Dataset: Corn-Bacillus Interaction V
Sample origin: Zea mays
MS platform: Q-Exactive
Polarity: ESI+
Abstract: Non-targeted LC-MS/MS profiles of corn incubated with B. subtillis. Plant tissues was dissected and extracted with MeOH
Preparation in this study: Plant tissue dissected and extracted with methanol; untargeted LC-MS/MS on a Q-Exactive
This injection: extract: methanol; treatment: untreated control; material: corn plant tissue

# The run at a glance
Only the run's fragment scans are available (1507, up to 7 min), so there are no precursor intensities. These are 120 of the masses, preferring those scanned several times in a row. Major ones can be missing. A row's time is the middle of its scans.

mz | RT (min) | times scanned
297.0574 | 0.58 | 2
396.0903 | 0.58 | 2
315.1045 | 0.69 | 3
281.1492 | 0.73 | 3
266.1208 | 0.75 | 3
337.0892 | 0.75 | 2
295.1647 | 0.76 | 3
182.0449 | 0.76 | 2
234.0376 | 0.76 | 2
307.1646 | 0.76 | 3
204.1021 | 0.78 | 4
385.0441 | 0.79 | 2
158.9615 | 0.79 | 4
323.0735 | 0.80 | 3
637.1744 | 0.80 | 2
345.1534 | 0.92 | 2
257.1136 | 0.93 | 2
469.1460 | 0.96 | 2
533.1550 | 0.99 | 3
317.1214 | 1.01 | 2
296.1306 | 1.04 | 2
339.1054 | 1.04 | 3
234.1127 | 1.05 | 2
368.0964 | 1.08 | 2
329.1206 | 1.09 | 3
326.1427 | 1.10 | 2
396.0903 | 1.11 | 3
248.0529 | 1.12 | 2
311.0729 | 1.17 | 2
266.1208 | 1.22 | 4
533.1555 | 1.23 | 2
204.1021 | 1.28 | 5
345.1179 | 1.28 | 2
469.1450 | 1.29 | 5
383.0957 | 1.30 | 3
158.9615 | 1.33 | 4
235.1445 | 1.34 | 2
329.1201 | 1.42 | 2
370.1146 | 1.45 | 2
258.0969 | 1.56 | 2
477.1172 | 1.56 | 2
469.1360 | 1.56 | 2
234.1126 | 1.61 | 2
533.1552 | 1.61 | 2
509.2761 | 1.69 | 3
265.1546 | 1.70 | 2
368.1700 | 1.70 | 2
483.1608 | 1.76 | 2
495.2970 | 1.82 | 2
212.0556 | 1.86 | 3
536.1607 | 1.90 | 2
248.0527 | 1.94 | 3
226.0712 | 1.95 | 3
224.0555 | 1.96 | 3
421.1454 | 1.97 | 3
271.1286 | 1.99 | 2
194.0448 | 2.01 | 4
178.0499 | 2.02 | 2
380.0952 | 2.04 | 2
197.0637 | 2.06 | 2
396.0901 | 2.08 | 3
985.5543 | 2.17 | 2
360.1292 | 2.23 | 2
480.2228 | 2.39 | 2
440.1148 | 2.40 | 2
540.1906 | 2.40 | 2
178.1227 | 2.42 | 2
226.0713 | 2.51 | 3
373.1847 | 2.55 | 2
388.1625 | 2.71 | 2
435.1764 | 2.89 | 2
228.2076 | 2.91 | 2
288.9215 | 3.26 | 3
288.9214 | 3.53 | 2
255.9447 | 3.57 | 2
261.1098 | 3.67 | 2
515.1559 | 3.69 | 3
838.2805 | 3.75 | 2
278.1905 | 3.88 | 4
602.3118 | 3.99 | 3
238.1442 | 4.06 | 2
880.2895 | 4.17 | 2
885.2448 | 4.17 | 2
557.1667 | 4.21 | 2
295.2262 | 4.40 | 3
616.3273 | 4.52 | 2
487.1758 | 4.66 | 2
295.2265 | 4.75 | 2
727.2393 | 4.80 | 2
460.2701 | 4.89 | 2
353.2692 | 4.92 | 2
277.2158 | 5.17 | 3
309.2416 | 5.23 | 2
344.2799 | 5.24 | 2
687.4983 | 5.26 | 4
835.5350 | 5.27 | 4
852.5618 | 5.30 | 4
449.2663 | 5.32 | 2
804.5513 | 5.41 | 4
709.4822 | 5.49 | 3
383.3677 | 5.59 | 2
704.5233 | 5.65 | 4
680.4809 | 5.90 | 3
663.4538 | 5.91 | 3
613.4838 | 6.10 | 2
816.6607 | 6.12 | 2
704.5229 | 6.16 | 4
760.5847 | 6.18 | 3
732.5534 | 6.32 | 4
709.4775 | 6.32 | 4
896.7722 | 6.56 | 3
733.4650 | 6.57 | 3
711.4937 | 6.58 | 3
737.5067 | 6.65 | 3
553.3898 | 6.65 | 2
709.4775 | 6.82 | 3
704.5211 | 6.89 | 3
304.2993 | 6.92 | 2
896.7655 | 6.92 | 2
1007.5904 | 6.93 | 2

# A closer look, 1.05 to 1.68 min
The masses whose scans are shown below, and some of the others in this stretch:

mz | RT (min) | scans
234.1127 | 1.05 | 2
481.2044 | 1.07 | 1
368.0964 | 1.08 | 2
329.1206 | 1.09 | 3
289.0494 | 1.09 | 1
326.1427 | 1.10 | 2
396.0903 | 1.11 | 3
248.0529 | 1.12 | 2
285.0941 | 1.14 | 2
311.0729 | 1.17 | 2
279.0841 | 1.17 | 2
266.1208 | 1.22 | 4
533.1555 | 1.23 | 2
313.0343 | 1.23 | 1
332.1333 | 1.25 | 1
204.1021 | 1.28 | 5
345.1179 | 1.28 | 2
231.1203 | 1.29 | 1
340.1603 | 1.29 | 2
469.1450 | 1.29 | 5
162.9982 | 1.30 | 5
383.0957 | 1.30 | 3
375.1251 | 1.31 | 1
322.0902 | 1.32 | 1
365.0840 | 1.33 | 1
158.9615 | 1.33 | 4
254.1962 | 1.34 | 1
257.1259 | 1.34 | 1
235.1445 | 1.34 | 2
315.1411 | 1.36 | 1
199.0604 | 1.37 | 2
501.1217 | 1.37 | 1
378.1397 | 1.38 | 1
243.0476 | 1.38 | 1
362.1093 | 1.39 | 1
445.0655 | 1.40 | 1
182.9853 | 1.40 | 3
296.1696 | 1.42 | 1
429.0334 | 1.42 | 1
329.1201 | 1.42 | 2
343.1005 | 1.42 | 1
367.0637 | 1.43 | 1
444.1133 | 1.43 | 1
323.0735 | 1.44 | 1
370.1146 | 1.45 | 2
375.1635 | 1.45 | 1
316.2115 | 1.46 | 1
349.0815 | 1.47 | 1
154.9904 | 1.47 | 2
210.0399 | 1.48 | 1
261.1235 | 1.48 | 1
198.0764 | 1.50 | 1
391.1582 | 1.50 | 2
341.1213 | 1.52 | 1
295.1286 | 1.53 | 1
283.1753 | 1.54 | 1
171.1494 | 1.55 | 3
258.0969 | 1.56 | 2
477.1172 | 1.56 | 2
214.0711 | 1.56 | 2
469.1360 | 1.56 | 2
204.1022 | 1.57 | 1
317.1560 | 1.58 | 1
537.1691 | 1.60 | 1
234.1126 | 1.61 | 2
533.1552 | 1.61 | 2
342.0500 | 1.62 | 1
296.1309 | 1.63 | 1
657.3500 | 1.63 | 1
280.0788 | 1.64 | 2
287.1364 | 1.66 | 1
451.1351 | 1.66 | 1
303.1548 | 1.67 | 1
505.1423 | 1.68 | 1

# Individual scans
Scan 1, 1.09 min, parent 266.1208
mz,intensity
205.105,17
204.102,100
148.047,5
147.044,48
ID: C14H20NO2S+; most likely C14H20NO2S as [M]+. No structure assigned.
Peaks: 147.044 C9H7O2+ | 204.102 C12H14NO2+ loss of C2H6S
Candidates for C14H20NO2S [M]+, with the chance of each: C[S+](C)CCCNC(=O)C=Cc1ccc(O)cc1 (in silico) (0.24) | not listed (0.76)

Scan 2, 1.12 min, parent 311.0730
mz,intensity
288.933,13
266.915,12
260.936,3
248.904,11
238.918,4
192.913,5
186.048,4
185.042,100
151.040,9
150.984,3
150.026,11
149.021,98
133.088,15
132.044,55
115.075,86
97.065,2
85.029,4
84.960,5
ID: C12H16NaO8+; most likely C12H16O8 as [M+Na]+. No structure assigned.
Peaks: 85.029 C4H5O2+ | 115.075 C6H11O2+ | 149.021 C6H6NaO3+ | 185.042 C6H10NaO5+

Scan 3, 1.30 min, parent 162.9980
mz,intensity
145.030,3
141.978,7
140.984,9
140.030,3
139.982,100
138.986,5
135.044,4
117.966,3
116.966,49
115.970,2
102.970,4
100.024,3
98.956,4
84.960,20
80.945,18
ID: Reads as inorganic or metal-containing ion.

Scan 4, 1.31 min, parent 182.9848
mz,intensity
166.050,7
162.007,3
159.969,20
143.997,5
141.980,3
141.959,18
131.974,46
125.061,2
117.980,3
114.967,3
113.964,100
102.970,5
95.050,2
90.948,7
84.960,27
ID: Reads as inorganic or metal-containing ion.

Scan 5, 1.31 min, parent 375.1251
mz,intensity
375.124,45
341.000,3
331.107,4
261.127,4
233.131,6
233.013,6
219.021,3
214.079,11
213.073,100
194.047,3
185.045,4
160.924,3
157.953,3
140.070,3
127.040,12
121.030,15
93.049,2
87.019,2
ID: Best ion formula, uncertain: C14H24NaO10+. A better scan would help confirm this.
Peaks: 213.073 C8H14NaO5+ | 375.124 C14H24NaO10+ (precursor)

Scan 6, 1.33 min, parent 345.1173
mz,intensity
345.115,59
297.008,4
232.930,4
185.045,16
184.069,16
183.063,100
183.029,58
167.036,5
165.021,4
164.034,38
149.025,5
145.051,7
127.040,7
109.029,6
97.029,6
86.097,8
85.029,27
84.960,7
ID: C13H22NaO9+; most likely C13H22O9 as [M+Na]+. No structure assigned.
Peaks: 85.029 C4H5O2+ | 97.029 C5H5O2+ | 109.029 C6H5O2+ | 183.029 C8H7O5+ | 183.063 C7H12NaO4+ | 185.045 C8H9O5+ | 345.115 C13H22NaO9+ (precursor)

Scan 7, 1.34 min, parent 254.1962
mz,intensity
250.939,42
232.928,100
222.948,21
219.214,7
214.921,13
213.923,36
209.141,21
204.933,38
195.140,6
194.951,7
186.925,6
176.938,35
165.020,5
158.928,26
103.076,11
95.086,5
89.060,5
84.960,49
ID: Best ion formula, uncertain: C11H28NO5+. A better scan would help confirm this. Some main peaks are unassigned, so the spectrum may be mixed.

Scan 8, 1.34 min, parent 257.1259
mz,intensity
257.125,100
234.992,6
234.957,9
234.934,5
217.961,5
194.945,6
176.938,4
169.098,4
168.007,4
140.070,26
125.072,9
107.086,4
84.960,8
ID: Composition C13H18N2NaO2+; not identified further. Another ion of the same compound would help confirm this.

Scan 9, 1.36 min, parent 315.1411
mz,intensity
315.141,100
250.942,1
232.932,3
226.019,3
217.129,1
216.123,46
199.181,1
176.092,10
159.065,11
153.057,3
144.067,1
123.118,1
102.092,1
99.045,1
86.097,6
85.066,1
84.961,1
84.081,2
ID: Small ions: 86.097 C5H12N+.

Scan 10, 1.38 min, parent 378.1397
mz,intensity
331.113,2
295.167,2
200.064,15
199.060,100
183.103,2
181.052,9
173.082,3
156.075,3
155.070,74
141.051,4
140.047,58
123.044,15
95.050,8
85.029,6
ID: [M+NH4]+ of C15H20O10: Glucosyringic acid, COc1cc(C(=O)O)cc(OC)c1OC1OC(CO)C(O)C(O)C1O, or an isomer much like it. Class: Tannins.
Peaks: 85.029 C4H5O2+ | 95.050 C6H7O+ | 123.044 C7H7O2+ | 140.047 C7H8O3+• | 155.070 C8H11O3+ | 199.060 C9H11O5+
Candidates for C15H20O10 [M+NH4]+, with the chance of each: Glucosyringic acid, COc1cc(C(=O)O)cc(OC)c1OC1OC(CO)C(O)C(O)C1O (0.40) | Benzoic acid + 1O, 2MeO, O-Hex, COc1cc(C(=O)OC2OC(CO)C(O)C(O)C2O)cc(OC)c1O (0.12) | not listed (0.48)

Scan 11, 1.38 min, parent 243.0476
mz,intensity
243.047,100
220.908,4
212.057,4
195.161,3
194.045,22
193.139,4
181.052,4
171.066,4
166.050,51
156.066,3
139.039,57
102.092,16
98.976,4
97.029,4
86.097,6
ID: Small ions: 97.029 C5H5O2+.

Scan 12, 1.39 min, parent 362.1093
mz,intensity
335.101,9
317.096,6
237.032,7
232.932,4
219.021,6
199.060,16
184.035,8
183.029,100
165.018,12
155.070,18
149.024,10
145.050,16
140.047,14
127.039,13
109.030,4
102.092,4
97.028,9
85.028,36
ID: C14H20NO10+; most likely C14H16O10 as [M+NH4]+. No structure assigned.
Peaks: 85.028 C4H5O2+ | 97.028 C5H5O2+ | 127.039 C6H7O3+ | 140.047 C7H8O3+• | 145.050 C6H9O4+ | 149.024 C8H5O3+ | 155.070 C8H11O3+ | 165.018 C8H5O4+ | 183.029 C8H7O5+ | 199.060 C9H11O5+

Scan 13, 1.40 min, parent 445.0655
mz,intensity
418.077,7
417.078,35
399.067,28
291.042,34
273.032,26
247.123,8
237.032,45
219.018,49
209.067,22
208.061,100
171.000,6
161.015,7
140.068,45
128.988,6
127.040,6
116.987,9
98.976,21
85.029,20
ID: Small ions: 85.029 C4H5O2+.

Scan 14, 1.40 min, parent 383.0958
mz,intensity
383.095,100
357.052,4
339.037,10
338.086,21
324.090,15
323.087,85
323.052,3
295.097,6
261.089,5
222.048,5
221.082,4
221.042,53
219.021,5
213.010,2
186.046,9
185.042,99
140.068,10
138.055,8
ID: Appears at about the same time as scan 10, and the two masses fit one molecule, C15H20O10, as [M+NH4]+ there and [M+Na]+ here. So this ion is probably C15H20NaO10+.
Peaks: 185.042 C6H10NaO5+ | 221.042 C9H10NaO5+ | 383.095 C15H20NaO10+ (precursor)
Candidates for C15H20O10 [M+Na]+, with the chance of each: Benzoic acid + 1O, 2MeO, O-Hex, COc1cc(C(=O)OC2OC(CO)C(O)C(O)C2O)cc(OC)c1O (0.07) | Glucosyringic acid, COc1cc(C(=O)O)cc(OC)c1OC1OC(CO)C(O)C(O)C1O (0.05) | not listed (0.88)

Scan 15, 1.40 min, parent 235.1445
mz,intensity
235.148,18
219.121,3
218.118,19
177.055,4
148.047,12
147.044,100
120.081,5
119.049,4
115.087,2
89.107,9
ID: Formula C13H18N2O2, ion [M+H]+. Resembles Coumaroyl putrescin (O=C(C=Cc1ccc(O)cc1)NCCCCN) but not peak for peak; possibly an isomer.
Peaks: 89.107 C4H13N2+ | 119.049 C8H7O+ | 147.044 C9H7O2+ loss of C4H12N2 | 218.118 C13H16NO2+ loss of NH3

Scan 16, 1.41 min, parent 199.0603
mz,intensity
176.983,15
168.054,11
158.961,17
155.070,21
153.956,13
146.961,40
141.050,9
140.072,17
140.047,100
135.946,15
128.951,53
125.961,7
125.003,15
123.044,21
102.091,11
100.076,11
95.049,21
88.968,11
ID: [M+H]+ of C9H10O5; a weak lead is Syringic acid, COc1cc(C(=O)O)cc(OC)c1O or something close to it. Some main peaks are unassigned, so the spectrum may be mixed.

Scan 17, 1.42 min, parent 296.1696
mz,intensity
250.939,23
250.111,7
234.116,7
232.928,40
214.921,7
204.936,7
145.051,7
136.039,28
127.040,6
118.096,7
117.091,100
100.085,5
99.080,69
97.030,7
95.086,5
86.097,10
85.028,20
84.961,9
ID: Best ion formula, uncertain: C12H26NO7+.
Peaks: 85.028 C4H5O2+ | 95.086 C7H11+ | 99.080 C6H11O+ | 117.091 C6H13O2+

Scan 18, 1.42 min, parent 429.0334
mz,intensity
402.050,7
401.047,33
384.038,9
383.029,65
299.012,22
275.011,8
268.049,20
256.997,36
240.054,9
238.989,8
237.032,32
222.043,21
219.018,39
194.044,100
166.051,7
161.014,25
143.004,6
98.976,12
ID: Losses from the precursor: CH2O2 to 383.029.

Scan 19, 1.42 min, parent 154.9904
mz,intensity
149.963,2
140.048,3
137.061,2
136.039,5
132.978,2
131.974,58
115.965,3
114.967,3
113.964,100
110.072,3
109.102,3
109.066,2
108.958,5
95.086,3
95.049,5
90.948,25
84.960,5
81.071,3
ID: Probably not a sample metabolite as such: iron adduct ion, FeC4H7N2O+.

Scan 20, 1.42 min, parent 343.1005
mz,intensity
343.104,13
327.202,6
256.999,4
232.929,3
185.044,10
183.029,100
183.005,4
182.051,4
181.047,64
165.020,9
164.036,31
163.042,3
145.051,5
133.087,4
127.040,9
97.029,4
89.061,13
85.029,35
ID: Best ion formula, uncertain: C13H20NaO9+.
Peaks: 85.029 C4H5O2+ | 89.061 C4H9O2+ | 97.029 C5H5O2+ | 133.087 C6H13O3+ | 181.047 C7H10NaO4+ | 183.029 C8H7O5+ | 185.044 C8H9O5+ | 343.104 C13H20NaO9+ (precursor)

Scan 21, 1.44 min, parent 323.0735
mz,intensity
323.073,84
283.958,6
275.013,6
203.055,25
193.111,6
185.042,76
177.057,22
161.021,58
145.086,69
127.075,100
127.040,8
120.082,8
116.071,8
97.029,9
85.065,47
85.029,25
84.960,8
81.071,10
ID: [M+Na]+ of C13H16O8; a weak lead is Benzoic acid + 1O, O-Hex, O=C(O)c1ccccc1OC1OC(CO)C(O)C(O)C1O or something close to it. Class: Organooxygen compounds.
Peaks: 81.071 C6H9+ | 85.029 C4H5O2+ | 85.065 C5H9O+ | 97.029 C5H5O2+ | 127.040 C6H7O3+ | 127.075 C7H11O2+ | 145.086 C7H13O3+ | 161.021 C7H6NaO3+ | 185.042 C6H10NaO5+ | 203.055 C8H11O6+ | 323.073 C13H16NaO8+ (precursor)

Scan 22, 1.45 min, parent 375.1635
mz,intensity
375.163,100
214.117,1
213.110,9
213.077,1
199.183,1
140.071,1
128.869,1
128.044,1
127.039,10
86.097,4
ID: Losses from the precursor: C6H10O5 to 213.110. Small ions: 140.071 C7H10NO2+, 127.039 C6H7O3+.

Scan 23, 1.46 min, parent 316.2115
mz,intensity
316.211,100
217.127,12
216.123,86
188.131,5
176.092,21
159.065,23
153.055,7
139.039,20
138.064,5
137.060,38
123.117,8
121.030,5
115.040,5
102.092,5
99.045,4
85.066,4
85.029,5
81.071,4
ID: [M+H]+ of C16H29NO5; best candidate, uncertain: COC(=O)CCC(=O)OCCN1C(C)(C)CC(O)CC1(C)C.
Peaks: 81.071 C6H9+ | 85.029 C4H5O2+ | 85.066 C5H9O+ | 99.045 C5H7O2+ | 123.117 C9H15+ | 137.060 C8H9O2+ | 139.039 C7H7O3+ | 153.055 C8H9O3+ | 159.065 C7H11O4+ | 176.092 C7H14NO4+ | 216.123 C10H18NO4+ | 316.211 C16H30NO5+ (precursor)
Candidates for C16H29NO5 [M+H]+, with the chance of each: COC(=O)CCC(=O)OCCN1C(C)(C)CC(O)CC1(C)C (0.61) | C=C(CC(=O)OC)OOCCN1C(C)(C)CC(O)CC1(C)C (0.06) | COC(=O)CCC(=O)OCCN1C(C)(C)CCC(O)C1(C)C (0.03) | not listed (0.30)

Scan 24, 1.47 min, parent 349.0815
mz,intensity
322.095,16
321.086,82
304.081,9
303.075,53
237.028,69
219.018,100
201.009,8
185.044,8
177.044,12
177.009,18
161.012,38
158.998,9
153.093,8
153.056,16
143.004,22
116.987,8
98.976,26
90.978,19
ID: Reads as metal adduct ion.

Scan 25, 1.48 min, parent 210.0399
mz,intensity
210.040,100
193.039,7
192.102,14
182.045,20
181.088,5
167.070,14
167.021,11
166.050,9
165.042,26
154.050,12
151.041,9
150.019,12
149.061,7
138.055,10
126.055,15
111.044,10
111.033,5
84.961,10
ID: Composition C9H8NO5+; not identified further. A better scan would help confirm this.
Peaks: 111.044 C6H7O2+ loss of C3HNO3 | 126.055 C6H8NO2+ loss of C3O3 | 138.055 C7H8NO2+ loss of C2O3 | 150.019 C7H4NO3+ loss of C2H4O2 | 154.050 C7H8NO3+ loss of C2O2 | 165.042 C8H7NO3+• | 166.050 C8H8NO3+ loss of CO2 | 167.021 C7H5NO4+• | 182.045 C8H8NO4+ loss of CO | 210.040 C9H8NO5+ (precursor)

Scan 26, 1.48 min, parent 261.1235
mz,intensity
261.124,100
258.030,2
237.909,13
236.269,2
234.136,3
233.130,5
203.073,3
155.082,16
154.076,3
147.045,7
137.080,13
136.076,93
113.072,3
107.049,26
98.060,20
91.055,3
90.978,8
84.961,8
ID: Likely cyclo(tyrosyl-prolyl), O=C1NC(Cc2ccc(O)cc2)C(=O)N2CCCC12 or a close isomer (C14H16N2O3, [M+H]+). A better scan would help confirm this.
Peaks: 98.060 C5H8NO+ | 107.049 C7H7O+ | 136.076 C8H10NO+ | 147.045 C9H7O2+ | 155.082 C7H11N2O2+ | 261.124 C14H17N2O3+ (precursor)

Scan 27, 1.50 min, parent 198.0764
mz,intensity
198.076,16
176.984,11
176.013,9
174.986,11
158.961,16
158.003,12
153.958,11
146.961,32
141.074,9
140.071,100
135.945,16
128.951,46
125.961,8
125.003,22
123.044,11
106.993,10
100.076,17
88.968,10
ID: Best ion formula, uncertain: C9H12NO4+. A better scan would help confirm this. Some main peaks are unassigned, so the spectrum may be mixed.

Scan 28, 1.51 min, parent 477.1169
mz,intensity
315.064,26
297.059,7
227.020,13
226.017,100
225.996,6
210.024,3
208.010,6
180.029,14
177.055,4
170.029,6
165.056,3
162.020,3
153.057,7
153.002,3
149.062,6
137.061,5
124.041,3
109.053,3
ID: C18H25N2O11S+; most likely C18H24N2O11S as [M+H]+. No structure assigned.
Peaks: 170.029 C3H8NO7+ | 177.055 C10H9O3+ | 180.029 C8H6NO4+ | 208.010 C5H6NO8+ | 226.017 C9H8NO4S+ | 315.064 C12H15N2O6S+

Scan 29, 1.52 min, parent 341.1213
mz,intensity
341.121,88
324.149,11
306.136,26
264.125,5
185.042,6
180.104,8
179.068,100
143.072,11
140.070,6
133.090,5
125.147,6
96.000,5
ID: Best ion formula, uncertain: C14H22NaO8+.
Peaks: 179.068 C8H12NaO3+ | 185.042 C6H10NaO5+ | 341.121 C14H22NaO8+ (precursor)
Candidates for C14H22O8 [M+Na]+, with the chance of each: CC1C(=O)CCC1CC(=O)OC1OC(CO)C(O)C(O)C1O (0.12) | not listed (0.88)

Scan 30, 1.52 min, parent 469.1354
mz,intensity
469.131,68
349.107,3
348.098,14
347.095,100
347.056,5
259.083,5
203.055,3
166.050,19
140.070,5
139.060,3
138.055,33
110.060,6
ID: Small ions: 138.055 C7H8NO2+, 110.060 C6H8NO+.

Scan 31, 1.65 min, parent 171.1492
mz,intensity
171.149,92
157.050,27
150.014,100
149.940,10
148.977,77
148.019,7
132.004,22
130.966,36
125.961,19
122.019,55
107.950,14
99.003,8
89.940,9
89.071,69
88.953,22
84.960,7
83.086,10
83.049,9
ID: Best ion formula, uncertain: C9H19N2O+. This spectrum alone may not be enough to confirm it. Some main peaks are unassigned, so the spectrum may be mixed.

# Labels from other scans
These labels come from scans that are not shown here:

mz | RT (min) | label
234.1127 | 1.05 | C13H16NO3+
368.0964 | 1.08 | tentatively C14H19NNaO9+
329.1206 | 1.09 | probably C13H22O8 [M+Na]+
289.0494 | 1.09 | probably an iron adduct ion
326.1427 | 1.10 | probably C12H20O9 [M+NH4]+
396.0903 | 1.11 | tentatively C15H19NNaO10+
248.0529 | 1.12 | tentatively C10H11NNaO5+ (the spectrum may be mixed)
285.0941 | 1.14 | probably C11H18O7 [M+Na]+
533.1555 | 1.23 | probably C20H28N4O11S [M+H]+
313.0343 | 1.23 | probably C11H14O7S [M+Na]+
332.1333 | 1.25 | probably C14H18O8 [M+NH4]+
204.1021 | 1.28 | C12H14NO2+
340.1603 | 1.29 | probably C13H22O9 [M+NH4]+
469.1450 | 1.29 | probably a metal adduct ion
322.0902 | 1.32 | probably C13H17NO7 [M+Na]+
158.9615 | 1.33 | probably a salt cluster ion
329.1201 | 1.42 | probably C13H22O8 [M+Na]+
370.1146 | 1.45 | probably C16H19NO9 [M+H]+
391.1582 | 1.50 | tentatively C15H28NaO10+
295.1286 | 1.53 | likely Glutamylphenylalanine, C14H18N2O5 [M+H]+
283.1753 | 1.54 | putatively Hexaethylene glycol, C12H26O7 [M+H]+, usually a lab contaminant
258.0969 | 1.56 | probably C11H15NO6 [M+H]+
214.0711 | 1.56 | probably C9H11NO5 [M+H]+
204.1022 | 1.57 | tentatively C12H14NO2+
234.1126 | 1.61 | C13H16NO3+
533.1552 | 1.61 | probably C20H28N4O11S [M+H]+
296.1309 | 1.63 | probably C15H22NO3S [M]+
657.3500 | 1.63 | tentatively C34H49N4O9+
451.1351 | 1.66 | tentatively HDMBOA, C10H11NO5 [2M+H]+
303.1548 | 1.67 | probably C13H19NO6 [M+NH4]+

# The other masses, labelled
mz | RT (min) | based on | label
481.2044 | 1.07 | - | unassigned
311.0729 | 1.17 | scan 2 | probably C12H16O8 [M+Na]+
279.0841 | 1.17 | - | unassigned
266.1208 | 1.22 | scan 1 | probably C14H20NO2S [M]+
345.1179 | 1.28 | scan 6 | probably C13H22O9 [M+Na]+
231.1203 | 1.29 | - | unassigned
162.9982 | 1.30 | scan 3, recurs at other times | probably an inorganic or metal-containing ion (perhaps background, or a peak's tail)
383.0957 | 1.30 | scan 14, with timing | probably [M+Na]+ of the molecule that gives 378.1397 (Glucosyringic acid or an isomer)
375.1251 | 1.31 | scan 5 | tentatively C14H24NaO10+
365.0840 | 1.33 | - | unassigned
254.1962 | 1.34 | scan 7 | tentatively C11H28NO5+ (the spectrum may be mixed)
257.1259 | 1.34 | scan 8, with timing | probably [M+Na]+ of the molecule that gives 235.1445 (tentatively Coumaroyl putrescin or an isomer)
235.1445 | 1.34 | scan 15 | tentatively Coumaroyl putrescin or an isomer, C13H18N2O2 [M+H]+
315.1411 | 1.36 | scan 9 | unassigned
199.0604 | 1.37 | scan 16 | tentatively Syringic acid or an isomer, C9H10O5 [M+H]+ (the spectrum may be mixed)
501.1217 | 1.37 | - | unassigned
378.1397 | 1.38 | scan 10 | Glucosyringic acid or an isomer, C15H20O10 [M+NH4]+
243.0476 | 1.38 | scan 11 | unassigned
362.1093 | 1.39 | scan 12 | probably C14H16O10 [M+NH4]+
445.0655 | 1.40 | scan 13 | unassigned
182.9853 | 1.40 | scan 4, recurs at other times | probably an inorganic or metal-containing ion (perhaps background, or a peak's tail)
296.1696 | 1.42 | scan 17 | tentatively C12H26NO7+
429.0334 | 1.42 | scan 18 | unassigned
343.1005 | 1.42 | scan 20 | tentatively C13H20NaO9+
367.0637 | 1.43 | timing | probably [M+Na]+ of the molecule that gives 362.1093 (C14H16O10)
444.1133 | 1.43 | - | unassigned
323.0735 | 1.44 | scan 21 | tentatively Benzoic acid + 1O, O-Hex or an isomer, C13H16O8 [M+Na]+
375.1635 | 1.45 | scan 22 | unassigned
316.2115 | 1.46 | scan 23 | tentatively COC(=O)CCC(=O)OCCN1C(C)(C)CC(O)CC1(C)C, C16H29NO5 [M+H]+, usually a lab contaminant
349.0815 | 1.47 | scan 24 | probably a metal adduct ion
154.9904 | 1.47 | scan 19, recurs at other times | probably an iron adduct ion (perhaps background, or a peak's tail)
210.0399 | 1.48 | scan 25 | probably C9H8NO5+
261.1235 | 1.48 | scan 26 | likely cyclo(tyrosyl-prolyl) or an isomer, C14H16N2O3 [M+H]+
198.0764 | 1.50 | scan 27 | tentatively C9H12NO4+ (the spectrum may be mixed)
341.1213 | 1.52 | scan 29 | tentatively C14H22NaO8+
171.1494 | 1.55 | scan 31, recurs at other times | tentatively C9H19N2O+ (the spectrum may be mixed) (perhaps background, or a peak's tail)
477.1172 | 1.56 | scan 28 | probably C18H24N2O11S [M+H]+
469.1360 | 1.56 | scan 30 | unassigned
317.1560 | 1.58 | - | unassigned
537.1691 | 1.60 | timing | probably [2M+Na]+ of the molecule that gives 258.0969 (C11H15NO6)
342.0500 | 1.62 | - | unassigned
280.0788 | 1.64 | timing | probably [M+Na]+ of the molecule that gives 258.0969 (C11H15NO6)
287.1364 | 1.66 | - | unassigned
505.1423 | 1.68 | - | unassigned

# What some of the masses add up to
- At 1.34 min, 2 masses probably come from one molecule, tentatively Coumaroyl putrescin or an isomer (C13H18N2O2): 235.1445 [M+H]+ and 257.1259 [M+Na]+.
- At 1.38 min, 2 masses probably come from one molecule, Glucosyringic acid or an isomer (C15H20O10): 378.1397 [M+NH4]+ and 383.0957 [M+Na]+.
- At 1.39 min, 2 masses probably come from one molecule, C14H16O10: 362.1093 [M+NH4]+ and 367.0637 [M+Na]+.
- At 1.56 min, 3 masses probably come from one molecule, C11H15NO6: 258.0969 [M+H]+, 280.0788 [M+Na]+ and 537.1691 [2M+Na]+.